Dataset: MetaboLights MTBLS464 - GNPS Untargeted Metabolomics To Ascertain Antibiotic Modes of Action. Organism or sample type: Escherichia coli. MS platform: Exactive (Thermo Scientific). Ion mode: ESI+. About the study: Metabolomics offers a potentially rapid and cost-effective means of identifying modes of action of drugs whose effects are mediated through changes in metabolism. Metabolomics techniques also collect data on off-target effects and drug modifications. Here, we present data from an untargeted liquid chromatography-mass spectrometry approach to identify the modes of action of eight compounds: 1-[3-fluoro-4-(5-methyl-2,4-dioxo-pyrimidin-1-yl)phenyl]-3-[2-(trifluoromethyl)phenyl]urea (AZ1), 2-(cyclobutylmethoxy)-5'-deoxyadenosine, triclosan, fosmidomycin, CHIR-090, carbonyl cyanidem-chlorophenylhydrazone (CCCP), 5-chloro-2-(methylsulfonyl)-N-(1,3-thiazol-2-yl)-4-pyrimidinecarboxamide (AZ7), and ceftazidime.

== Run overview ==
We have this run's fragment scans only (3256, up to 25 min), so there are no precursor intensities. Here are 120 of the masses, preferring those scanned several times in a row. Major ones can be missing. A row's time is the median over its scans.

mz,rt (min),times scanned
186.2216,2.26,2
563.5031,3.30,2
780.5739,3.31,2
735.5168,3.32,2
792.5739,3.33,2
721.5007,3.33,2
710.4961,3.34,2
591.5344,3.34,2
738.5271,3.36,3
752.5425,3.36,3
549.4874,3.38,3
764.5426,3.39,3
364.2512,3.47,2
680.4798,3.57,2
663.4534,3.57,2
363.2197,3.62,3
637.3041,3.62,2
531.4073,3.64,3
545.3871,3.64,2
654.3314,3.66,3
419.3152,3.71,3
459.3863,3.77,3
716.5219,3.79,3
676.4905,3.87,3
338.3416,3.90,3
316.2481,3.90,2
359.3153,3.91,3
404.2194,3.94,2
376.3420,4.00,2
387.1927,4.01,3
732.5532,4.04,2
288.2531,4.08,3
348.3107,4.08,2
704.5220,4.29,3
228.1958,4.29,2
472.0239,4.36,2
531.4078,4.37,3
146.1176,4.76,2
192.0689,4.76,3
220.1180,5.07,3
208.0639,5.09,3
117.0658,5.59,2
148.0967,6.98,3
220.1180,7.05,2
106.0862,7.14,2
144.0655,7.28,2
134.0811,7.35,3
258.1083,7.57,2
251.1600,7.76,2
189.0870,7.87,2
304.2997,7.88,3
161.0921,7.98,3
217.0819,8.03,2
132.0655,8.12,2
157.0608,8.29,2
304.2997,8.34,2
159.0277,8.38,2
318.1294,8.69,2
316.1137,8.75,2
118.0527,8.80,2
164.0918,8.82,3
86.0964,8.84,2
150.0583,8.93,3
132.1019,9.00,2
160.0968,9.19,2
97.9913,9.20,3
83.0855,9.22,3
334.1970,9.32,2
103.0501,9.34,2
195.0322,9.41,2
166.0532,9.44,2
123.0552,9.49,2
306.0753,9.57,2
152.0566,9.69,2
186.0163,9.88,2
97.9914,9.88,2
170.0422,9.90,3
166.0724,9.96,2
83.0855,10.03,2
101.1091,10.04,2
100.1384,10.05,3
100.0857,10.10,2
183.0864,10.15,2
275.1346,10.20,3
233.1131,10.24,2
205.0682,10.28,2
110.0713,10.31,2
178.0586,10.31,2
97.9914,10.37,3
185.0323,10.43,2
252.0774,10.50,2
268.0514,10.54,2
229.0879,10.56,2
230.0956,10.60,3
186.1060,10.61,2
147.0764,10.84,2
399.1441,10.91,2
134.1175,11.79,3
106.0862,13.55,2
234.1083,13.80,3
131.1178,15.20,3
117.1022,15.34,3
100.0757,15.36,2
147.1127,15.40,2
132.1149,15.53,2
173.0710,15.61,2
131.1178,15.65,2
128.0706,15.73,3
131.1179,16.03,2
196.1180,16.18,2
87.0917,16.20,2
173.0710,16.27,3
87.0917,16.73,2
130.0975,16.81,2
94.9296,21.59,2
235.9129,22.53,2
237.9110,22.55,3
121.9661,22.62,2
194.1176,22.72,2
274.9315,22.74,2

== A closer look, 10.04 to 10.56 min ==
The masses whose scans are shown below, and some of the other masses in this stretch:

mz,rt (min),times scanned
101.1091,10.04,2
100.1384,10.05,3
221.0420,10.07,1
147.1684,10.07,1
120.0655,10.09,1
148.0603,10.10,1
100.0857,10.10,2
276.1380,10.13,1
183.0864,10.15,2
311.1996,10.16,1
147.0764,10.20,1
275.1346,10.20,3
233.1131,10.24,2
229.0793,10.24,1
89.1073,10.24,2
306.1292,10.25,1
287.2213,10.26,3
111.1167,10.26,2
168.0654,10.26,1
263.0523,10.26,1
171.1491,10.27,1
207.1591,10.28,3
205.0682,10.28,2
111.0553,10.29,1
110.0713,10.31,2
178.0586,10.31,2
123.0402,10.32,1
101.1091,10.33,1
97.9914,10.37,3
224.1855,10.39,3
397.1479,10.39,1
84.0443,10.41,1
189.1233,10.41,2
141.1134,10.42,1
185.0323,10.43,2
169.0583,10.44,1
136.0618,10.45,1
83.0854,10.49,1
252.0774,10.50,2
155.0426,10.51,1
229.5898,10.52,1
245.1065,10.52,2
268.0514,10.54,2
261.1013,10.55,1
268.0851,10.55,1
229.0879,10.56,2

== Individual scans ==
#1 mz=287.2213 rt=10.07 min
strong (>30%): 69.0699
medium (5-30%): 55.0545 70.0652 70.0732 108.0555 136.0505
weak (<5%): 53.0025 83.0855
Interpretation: 2,2,4-Trimethyl-1,3-pentadienol diisobutyrate, C16H30O4, [M+H]+, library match (level 2). SMILES C(=O)(OCC(C)(C)C(OC(=O)C(C)C)C(C)C)C(C)C.
Fragment ions:
  m/z 83.0855 C6H11+
  m/z 69.0699 C5H9+
  m/z 55.0545 C4H7+

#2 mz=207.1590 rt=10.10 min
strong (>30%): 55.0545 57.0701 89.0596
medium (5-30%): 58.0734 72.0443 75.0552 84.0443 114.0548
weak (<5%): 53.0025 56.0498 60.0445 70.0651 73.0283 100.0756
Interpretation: [M+H]+ of C10H22O4; best candidate, uncertain: Triethylene glycol monobutyl ether, CCCCOCCOCCOCCO. Confidence 0.55.
Possible structures for C10H22O4 [M+H]+ (probability):
  Triethylene glycol monobutyl ether, CCCCOCCOCCOCCO, p=55%
  something else, p=45%
Fragment ions:
  m/z 89.0596 C4H9O2+
  m/z 57.0701 C4H9+
  m/z 55.0545 C4H7+

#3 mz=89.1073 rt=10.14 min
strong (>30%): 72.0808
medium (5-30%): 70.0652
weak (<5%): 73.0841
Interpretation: Tentatively Putrescine, NCCCCN or a related isomer (C4H12N2, [M+H]+). Confidence 0.62. Likely class: Organonitrogen compounds.
Possible structures for C4H12N2 [M+H]+ (probability):
  Putrescine, NCCCCN, p=45%
  something else, p=55%
Fragment ions:
  m/z 72.0808 C4H10N+ (NH3 lost)

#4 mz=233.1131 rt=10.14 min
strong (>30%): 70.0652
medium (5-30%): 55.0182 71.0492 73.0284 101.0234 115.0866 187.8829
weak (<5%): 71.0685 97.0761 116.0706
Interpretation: [M+H]+ of C9H16N2O5; best candidate, uncertain: N2-Succinyl-ornithine, NCCCC(NC(=O)CCC(=O)O)C(=O)O. Confidence 0.67.
Possible structures for C9H16N2O5 [M+H]+ (probability):
  N2-Succinyl-ornithine, NCCCC(NC(=O)CCC(=O)O)C(=O)O, p=67%
  something else, p=33%
Fragment ions:
  m/z 115.0866 C5H11N2O+
  m/z 101.0234 C4H5O3+
  m/z 73.0284 C3H5O2+
  m/z 71.0492 C4H7O+
  m/z 70.0652 C4H8N+
  m/z 55.0182 C3H3O+

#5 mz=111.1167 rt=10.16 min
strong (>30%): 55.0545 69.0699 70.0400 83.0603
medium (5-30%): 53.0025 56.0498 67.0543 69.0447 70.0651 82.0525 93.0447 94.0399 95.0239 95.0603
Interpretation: Losses from the precursor: C3H6 to 69.0699, C4H8 to 55.0545. Small ions: 69.0699 C5H9+, 67.0543 C5H7+, 55.0545 C4H7+.

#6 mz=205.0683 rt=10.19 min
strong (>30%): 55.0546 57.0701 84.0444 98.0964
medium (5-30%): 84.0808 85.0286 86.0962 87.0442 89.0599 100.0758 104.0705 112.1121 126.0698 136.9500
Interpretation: Small ions: 100.0758 C5H10NO+, 89.0599 C4H9O2+, 84.0808 C5H10N+, 84.0444 C4H6NO+, 55.0546 C4H7+. Commonly read as 84.0444 (glutamate or glutamine fragment), though other structures fit.

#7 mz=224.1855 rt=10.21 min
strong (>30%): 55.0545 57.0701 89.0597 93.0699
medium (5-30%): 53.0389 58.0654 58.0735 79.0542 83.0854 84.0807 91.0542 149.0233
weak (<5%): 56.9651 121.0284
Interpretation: Best structure, with high confidence: Triethylene glycol monobutyl ether, CCCCOCCOCCOCCO (C10H22O4, [M+NH4]+). Confidence 0.97.
Possible structures for C10H22O4 [M+NH4]+ (probability):
  Triethylene glycol monobutyl ether, CCCCOCCOCCOCCO, p=97%
  something else, p=3%
Fragment ions:
  m/z 93.0699 C7H9+
  m/z 91.0542 C7H7+
  m/z 89.0597 C4H9O2+ from *CCOCCO
  m/z 83.0854 C6H11+
  m/z 79.0542 C6H7+
  m/z 57.0701 C4H9+ from *CCCC
  m/z 55.0545 C4H7+
  m/z 53.0389 C4H5+

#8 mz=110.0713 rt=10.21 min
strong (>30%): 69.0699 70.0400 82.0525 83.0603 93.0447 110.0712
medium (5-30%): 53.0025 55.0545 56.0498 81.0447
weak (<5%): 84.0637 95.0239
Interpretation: Likely formula C5H7N3 ([M+H]+, ion C5H8N3+). Confidence 0.94.
Fragment ions:
  m/z 110.0712 C5H8N3+ precursor
  m/z 93.0447 C5H5N2+ (NH3 lost)
  m/z 83.0603 C4H7N2+ (HCN lost)
  m/z 81.0447 C4H5N2+ (CH3N lost)
  m/z 56.0498 C3H6N+ (C2H2N2 lost)
  m/z 55.0545 C4H7+ (CHN3 lost)

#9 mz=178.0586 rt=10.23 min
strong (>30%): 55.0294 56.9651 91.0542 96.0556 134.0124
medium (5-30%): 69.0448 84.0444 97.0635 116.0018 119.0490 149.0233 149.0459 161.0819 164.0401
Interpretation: Best ion formula, uncertain: C6H9N3NaO2+. This ion alone may not settle the call. Some main peaks are unassigned, so the spectrum may be mixed.

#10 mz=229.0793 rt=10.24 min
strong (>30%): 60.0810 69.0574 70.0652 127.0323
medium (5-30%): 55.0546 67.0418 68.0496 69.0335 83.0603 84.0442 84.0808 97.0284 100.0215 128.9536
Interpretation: Formula candidates: C13H13N2S+ 0.88. Top candidate: [M+H]+ of C13H12N2S. Under C13H13N2S+: fragment formulas: 127.0323 C5H7N2S+, 100.0215 C4H6NS+, 83.0603 C4H7N2+, 70.0652 C4H8N+, 68.0496 C4H6N+, 55.0546 C4H7+.

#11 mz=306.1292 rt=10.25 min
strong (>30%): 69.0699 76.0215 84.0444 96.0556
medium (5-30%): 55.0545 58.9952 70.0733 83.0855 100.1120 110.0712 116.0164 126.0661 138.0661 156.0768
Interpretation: Best ion formula, uncertain: C11H20N3O7+. The call may need more than this one scan. Confidence 0.60.
Fragment ions:
  m/z 156.0768 C6H10N3O2+
  m/z 138.0661 C6H8N3O+
  m/z 126.0661 C5H8N3O+
  m/z 110.0712 C5H8N3+
  m/z 100.1120 C6H14N+
  m/z 96.0556 C4H6N3+
  m/z 84.0444 C4H6NO+
  m/z 83.0855 C6H11+
  m/z 69.0699 C5H9+
  m/z 55.0545 C4H7+

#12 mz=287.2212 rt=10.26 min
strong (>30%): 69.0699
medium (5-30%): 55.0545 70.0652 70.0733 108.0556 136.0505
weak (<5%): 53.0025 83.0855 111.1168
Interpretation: Tentative: 2,2,4-Trimethyl-1,3-pentadienol diisobutyrate (C16H30O4, [M+H]+), CC(C)C(=O)OCC(C)(C)C(OC(=O)C(C)C)C(C)C, or a close isomer.
Fragment ions:
  m/z 111.1168 C8H15+
  m/z 83.0855 C6H11+
  m/z 69.0699 C5H9+
  m/z 55.0545 C4H7+

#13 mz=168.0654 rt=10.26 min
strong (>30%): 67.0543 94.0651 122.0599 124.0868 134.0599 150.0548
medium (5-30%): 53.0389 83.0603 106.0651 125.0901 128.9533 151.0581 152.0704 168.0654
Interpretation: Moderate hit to Pyridoxal, Cc1ncc(CO)c(C=O)c1O; C8H9NO3 as [M+H]+. The formula is firmer than the structure.
Fragment ions:
  m/z 168.0654 C8H10NO3+ precursor
  m/z 150.0548 C8H8NO2+ (H2O lost)
  m/z 122.0599 C7H8NO+ (CH2O2 lost)
  m/z 106.0651 C7H8N+ (CH2O3 lost)
  m/z 94.0651 C6H8N+ (C2H2O3 lost)
  m/z 67.0543 C5H7+

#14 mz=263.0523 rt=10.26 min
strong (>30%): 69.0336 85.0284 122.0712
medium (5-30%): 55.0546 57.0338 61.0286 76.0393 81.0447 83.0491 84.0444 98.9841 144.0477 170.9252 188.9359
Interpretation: [M+H]+ of C6H15O9P; best candidate, uncertain: Sorbitol-6-phosphate, O=P(O)(O)OCC(O)C(O)C(O)C(O)CO. Confidence 0.56.
Possible structures for C6H15O9P [M+H]+ (probability):
  Sorbitol-6-phosphate, O=P(O)(O)OCC(O)C(O)C(O)C(O)CO, p=56%
  glucitol 3-phosphate, O=P(O)(O)OC(C(O)CO)C(O)C(O)CO, p=9%
  O=P(O)(O)OC(CO)C(O)C(O)C(O)CO, p=7%
  something else, p=28%
Fragment ions:
  m/z 98.9841 H4O4P+
  m/z 85.0284 C4H5O2+
  m/z 83.0491 C5H7O+
  m/z 69.0336 C4H5O+
  m/z 61.0286 C2H5O2+
  m/z 57.0338 C3H5O+
  m/z 55.0546 C4H7+

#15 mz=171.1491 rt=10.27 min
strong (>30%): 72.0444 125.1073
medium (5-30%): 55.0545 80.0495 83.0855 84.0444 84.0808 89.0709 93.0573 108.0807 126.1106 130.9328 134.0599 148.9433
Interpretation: Best ion formula, uncertain: C9H19N2O+. The call may need more than this one scan. Confidence 0.77.
Fragment ions:
  m/z 125.1073 C7H13N2+ (C2H6O lost)
  m/z 108.0807 C7H10N+
  m/z 89.0709 C3H9N2O+ (C6H10 lost)
  m/z 84.0808 C5H10N+ (C4H9NO lost)
  m/z 84.0444 C4H6NO+ (C5H13N lost)
  m/z 83.0855 C6H11+ (C3H8N2O lost)
  m/z 80.0495 C5H6N+
  m/z 72.0444 C3H6NO+ (C6H13N lost)
  m/z 55.0545 C4H7+

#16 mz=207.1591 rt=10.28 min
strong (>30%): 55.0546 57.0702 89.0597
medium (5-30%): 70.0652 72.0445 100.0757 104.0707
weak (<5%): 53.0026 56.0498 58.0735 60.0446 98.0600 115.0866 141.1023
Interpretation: [M+H]+ of C10H22O4; best candidate, uncertain: Triethylene glycol monobutyl ether, CCCCOCCOCCOCCO. This ion alone may not settle the call. Confidence 0.58.
Fragment ions:
  m/z 89.0597 C4H9O2+
  m/z 57.0702 C4H9+
  m/z 55.0546 C4H7+
  m/z 53.0026 C3HO+

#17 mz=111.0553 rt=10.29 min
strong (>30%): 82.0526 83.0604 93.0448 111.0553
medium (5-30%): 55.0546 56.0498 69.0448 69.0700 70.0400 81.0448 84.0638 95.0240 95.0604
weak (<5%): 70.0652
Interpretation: [M+H]+ of C5H6N2O; best candidate, uncertain: Imidazole-4-acetaldehyde, O=CCc1c[nH]cn1. Confidence 0.69.
Possible structures for C5H6N2O [M+H]+ (probability):
  Imidazole-4-acetaldehyde, O=CCc1c[nH]cn1, p=69%
  something else, p=31%
Fragment ions:
  m/z 111.0553 C5H7N2O+ precursor
  m/z 95.0240 C4H3N2O+ (CH4 lost)
  m/z 93.0448 C5H5N2+ (H2O lost)
  m/z 83.0604 C4H7N2+ (CO lost)
  m/z 81.0448 C4H5N2+ (CH2O lost)
  m/z 69.0448 C3H5N2+ (C2H2O lost)
  m/z 56.0498 C3H6N+ (C2HNO lost)
  m/z 55.0546 C4H7+ (CN2O lost)

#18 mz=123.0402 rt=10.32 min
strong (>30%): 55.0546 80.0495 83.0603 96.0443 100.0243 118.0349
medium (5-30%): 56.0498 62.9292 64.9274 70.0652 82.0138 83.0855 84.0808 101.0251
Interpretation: Small ions: 56.0498 C3H6N+, 55.0546 C4H7+.

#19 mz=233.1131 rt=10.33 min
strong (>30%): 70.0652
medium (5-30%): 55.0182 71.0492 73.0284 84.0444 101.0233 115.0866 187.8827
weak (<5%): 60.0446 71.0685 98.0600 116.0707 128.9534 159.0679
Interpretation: [M+H]+ of C9H16N2O5; best candidate, uncertain: N2-Succinyl-ornithine, NCCCC(NC(=O)CCC(=O)O)C(=O)O. Confidence 0.66. Likely class: Carboxylic acids and derivatives.
Possible structures for C9H16N2O5 [M+H]+ (probability):
  N2-Succinyl-ornithine, NCCCC(NC(=O)CCC(=O)O)C(=O)O, p=66%
  something else, p=34%
Fragment ions:
  m/z 115.0866 C5H11N2O+
  m/z 101.0233 C4H5O3+
  m/z 84.0444 C4H6NO+
  m/z 73.0284 C3H5O2+
  m/z 71.0492 C4H7O+
  m/z 70.0652 C4H8N+
  m/z 55.0182 C3H3O+

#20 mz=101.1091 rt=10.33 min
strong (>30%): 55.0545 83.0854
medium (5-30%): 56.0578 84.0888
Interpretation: Small ions: 55.0545 C4H7+.

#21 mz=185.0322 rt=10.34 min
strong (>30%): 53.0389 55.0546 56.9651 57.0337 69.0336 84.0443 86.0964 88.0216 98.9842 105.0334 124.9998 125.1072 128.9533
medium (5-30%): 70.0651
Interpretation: Small ions: 69.0336 C4H5O+, 53.0389 C4H5+.

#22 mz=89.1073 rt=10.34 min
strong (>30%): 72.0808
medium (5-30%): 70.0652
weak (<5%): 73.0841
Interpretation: Likely formula C4H12N2 ([M+H]+, ion C4H13N2+). Confidence 0.88.
Possible structures for C4H12N2 [M+H]+ (probability):
  Putrescine, NCCCCN, p=45%
  something else, p=55%
Fragment ions:
  m/z 72.0808 C4H10N+ (NH3 lost)

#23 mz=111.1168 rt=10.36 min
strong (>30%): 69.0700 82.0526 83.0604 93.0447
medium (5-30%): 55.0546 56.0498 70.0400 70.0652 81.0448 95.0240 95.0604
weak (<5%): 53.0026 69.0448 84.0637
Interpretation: Composition C8H15+; not identified further. A better scan would help confirm this. Some main peaks are unassigned, so the spectrum may be mixed.

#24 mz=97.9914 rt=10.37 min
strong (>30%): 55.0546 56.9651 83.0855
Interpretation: Not annotated.

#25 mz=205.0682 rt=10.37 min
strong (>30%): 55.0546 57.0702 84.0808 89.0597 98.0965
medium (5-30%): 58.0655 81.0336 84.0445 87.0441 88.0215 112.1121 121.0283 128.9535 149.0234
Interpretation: Small ions: 89.0597 C4H9O2+, 84.0808 C5H10N+, 84.0445 C4H6NO+, 81.0336 C5H5O+, 58.0655 C3H8N+, 55.0546 C4H7+. Commonly read as 89.0597 (polyethylene glycol unit), 84.0808 (lysine or pipecolate immonium), 84.0445 (glutamate or glutamine fragment), though other structures fit.

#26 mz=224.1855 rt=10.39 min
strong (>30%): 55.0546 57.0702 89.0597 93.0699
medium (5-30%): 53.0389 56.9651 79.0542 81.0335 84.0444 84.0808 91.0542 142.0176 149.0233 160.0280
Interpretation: Best structure, with high confidence: Triethylene glycol monobutyl ether, CCCCOCCOCCOCCO (C10H22O4, [M+NH4]+). Confidence 0.95. Likely class: Organooxygen compounds.
Possible structures for C10H22O4 [M+NH4]+ (probability):
  Triethylene glycol monobutyl ether, CCCCOCCOCCOCCO, p=95%
  something else, p=5%
Fragment ions:
  m/z 93.0699 C7H9+
  m/z 91.0542 C7H7+
  m/z 89.0597 C4H9O2+ from *CCOCCO
  m/z 81.0335 C5H5O+
  m/z 79.0542 C6H7+
  m/z 57.0702 C4H9+ from *CCCC
  m/z 55.0546 C4H7+
  m/z 53.0389 C4H5+

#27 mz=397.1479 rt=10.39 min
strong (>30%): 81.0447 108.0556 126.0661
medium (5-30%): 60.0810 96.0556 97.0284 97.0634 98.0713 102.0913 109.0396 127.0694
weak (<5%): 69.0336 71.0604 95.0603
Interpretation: Small ions: 126.0661 C5H8N3O+, 109.0396 C5H5N2O+, 108.0556 C5H6N3+, 102.0913 C5H12NO+, 98.0713 C4H8N3+, 97.0284 C5H5O2+, 96.0556 C4H6N3+, 81.0447 C4H5N2+, 60.0810 C3H10N+.

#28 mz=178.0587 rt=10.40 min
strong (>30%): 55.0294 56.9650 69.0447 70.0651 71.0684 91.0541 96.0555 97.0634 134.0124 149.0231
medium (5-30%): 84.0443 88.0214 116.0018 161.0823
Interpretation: Best ion formula, uncertain: C6H9N3NaO2+. This ion alone may not settle the call. Some main peaks are unassigned, so the spectrum may be mixed.

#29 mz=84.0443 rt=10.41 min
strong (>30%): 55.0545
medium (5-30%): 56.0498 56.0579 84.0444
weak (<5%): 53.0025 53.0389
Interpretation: Best ion formula, uncertain: C4H6NO+. Possibly formed in the source. Some main peaks are unassigned, so the spectrum may be mixed.

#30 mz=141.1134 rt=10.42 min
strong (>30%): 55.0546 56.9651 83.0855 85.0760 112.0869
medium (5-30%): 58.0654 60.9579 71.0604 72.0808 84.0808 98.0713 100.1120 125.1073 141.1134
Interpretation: Likely formula C6H12N4 ([M+H]+, ion C6H13N4+).

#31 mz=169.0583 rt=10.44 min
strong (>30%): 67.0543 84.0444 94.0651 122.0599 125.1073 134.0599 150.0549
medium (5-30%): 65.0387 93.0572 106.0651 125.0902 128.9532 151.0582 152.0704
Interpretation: Best ion formula, uncertain: C5H10N2NaO3+. The call may need more than this one scan. Some main peaks are unassigned, so the spectrum may be mixed.

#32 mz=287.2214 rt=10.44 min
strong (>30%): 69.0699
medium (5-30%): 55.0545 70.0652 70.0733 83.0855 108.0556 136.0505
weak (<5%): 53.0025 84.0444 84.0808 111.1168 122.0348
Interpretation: [M+H]+ of C16H30O4; best candidate, uncertain: 2,2,4-Trimethyl-1,3-pentadienol diisobutyrate, CC(C)C(=O)OCC(C)(C)C(OC(=O)C(C)C)C(C)C. Confidence 0.65. Likely class: Carboxylic acids and derivatives.
Possible structures for C16H30O4 [M+H]+ (probability):
  2,2,4-Trimethyl-1,3-pentadienol diisobutyrate, CC(C)C(=O)OCC(C)(C)C(OC(=O)C(C)C)C(C)C, p=65%
  2,4,4-trimethylpentane-1,3-diyl bis(2-methylpropanoate), CC(C)C(=O)OCC(C)C(OC(=O)C(C)C)C(C)(C)C, p=4%
  something else, p=31%
Fragment ions:
  m/z 83.0855 C6H11+
  m/z 69.0699 C5H9+
  m/z 55.0545 C4H7+

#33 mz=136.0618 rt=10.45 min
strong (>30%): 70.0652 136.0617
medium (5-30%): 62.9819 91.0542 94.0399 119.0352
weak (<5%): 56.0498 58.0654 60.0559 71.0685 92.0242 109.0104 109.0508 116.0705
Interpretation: Losses from the precursor: NH3 to 119.0352. Small ions: 119.0352 C5H3N4+, 109.0508 C4H5N4+, 94.0399 C4H4N3+, 91.0542 C7H7+, 70.0652 C4H8N+. Commonly read as 91.0542 (benzyl or tropylium), 70.0652 (proline immonium), though other structures fit.

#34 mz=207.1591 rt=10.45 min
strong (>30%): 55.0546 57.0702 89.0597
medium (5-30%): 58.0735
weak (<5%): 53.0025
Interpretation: [M+H]+ of C10H22O4; best candidate, uncertain: Triethylene glycol monobutyl ether, CCCCOCCOCCOCCO. Confidence 0.58.
Possible structures for C10H22O4 [M+H]+ (probability):
  Triethylene glycol monobutyl ether, CCCCOCCOCCOCCO, p=58%
  something else, p=42%
Fragment ions:
  m/z 89.0597 C4H9O2+
  m/z 57.0702 C4H9+
  m/z 55.0546 C4H7+
  m/z 53.0025 C3HO+

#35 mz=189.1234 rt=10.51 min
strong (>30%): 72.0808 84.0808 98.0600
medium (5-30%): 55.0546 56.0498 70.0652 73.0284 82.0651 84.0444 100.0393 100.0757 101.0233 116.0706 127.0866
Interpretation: Composition C8H17N2O3+; not identified further. Confidence 1.00.
Fragment ions:
  m/z 127.0866 C6H11N2O+ (C2H6O2 lost)
  m/z 116.0706 C5H10NO2+ (C3H7NO lost)
  m/z 101.0233 C4H5O3+ (C4H12N2 lost)
  m/z 100.0757 C5H10NO+ (C3H7NO2 lost)
  m/z 100.0393 C4H6NO2+ (C4H11NO lost)
  m/z 98.0600 C5H8NO+ (C3H9NO2 lost)
  m/z 84.0808 C5H10N+
  m/z 84.0444 C4H6NO+
  m/z 82.0651 C5H8N+
  m/z 73.0284 C3H5O2+
  m/z 72.0808 C4H10N+
  m/z 70.0652 C4H8N+
  m/z 56.0498 C3H6N+
  m/z 55.0546 C4H7+

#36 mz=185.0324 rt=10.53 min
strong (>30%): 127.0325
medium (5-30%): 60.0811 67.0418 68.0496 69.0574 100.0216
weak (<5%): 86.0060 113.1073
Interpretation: Unassigned.

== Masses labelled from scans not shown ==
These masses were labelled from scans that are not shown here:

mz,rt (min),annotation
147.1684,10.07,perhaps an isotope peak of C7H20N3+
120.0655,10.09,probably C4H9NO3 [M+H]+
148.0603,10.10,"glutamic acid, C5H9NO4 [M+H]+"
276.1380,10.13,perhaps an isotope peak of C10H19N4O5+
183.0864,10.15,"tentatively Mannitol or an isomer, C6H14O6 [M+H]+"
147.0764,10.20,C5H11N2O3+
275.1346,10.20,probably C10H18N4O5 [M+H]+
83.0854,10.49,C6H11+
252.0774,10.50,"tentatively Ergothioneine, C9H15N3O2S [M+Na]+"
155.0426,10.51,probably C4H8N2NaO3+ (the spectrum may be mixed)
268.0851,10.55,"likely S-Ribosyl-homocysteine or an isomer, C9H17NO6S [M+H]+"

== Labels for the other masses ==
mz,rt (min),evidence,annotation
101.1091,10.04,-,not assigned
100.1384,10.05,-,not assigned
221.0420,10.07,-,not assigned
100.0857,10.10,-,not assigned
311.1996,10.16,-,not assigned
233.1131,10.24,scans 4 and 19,"tentatively N2-Succinyl-ornithine, C9H16N2O5 [M+H]+"
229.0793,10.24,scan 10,not assigned
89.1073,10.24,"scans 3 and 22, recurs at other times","tentatively Putrescine or an isomer, C4H12N2 [M+H]+ (perhaps background, or a peak's tail)"
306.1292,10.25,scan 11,tentatively C11H20N3O7+
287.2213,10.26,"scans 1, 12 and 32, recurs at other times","putatively 2,2,4-Trimethyl-1,3-pentadienol diisobutyrate, C16H30O4 [M+H]+, usually a lab contaminant (perhaps background, or a peak's tail)"
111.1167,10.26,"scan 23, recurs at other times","probably C8H15+ (the spectrum may be mixed) (perhaps background, or a peak's tail)"
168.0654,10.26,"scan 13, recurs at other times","tentatively Pyridoxal or an isomer, C8H9NO3 [M+H]+ (perhaps background, or a peak's tail)"
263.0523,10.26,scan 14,"tentatively Sorbitol-6-phosphate, C6H15O9P [M+H]+"
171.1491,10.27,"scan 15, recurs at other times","tentatively C9H19N2O+ (perhaps background, or a peak's tail)"
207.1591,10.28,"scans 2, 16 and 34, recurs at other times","tentatively Triethylene glycol monobutyl ether, C10H22O4 [M+H]+, usually a lab contaminant (perhaps background, or a peak's tail)"
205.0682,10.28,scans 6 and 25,not assigned
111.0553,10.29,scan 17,"tentatively Imidazole-4-acetaldehyde, C5H6N2O [M+H]+"
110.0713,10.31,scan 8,probably C5H7N3 [M+H]+
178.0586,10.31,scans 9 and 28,tentatively C6H9N3NaO2+ (the spectrum may be mixed)
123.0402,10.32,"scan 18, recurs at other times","not assigned (perhaps background, or a peak's tail)"
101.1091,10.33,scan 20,not assigned
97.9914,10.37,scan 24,not assigned
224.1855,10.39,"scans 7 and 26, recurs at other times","Triethylene glycol monobutyl ether, C10H22O4 [M+NH4]+, usually a lab contaminant (perhaps background, or a peak's tail)"
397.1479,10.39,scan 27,not assigned
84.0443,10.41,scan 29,tentatively C4H6NO+ (the spectrum may be mixed)
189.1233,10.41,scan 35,C8H17N2O3+
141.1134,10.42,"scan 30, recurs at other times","probably C6H12N4 [M+H]+ (perhaps background, or a peak's tail)"
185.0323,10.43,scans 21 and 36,not assigned
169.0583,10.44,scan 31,tentatively C5H10N2NaO3+ (the spectrum may be mixed)
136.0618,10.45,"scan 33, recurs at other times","not assigned (perhaps background, or a peak's tail)"
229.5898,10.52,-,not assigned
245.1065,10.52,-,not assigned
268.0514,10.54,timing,probably [M+K]+ of the molecule that gives 252.0774 (tentatively Ergothioneine)
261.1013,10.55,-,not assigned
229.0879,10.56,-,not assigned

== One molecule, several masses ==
- At 10.50 min, 2 masses probably come from one molecule, tentatively Ergothioneine (C9H15N3O2S): 252.0774 [M+Na]+ and 268.0514 [M+K]+.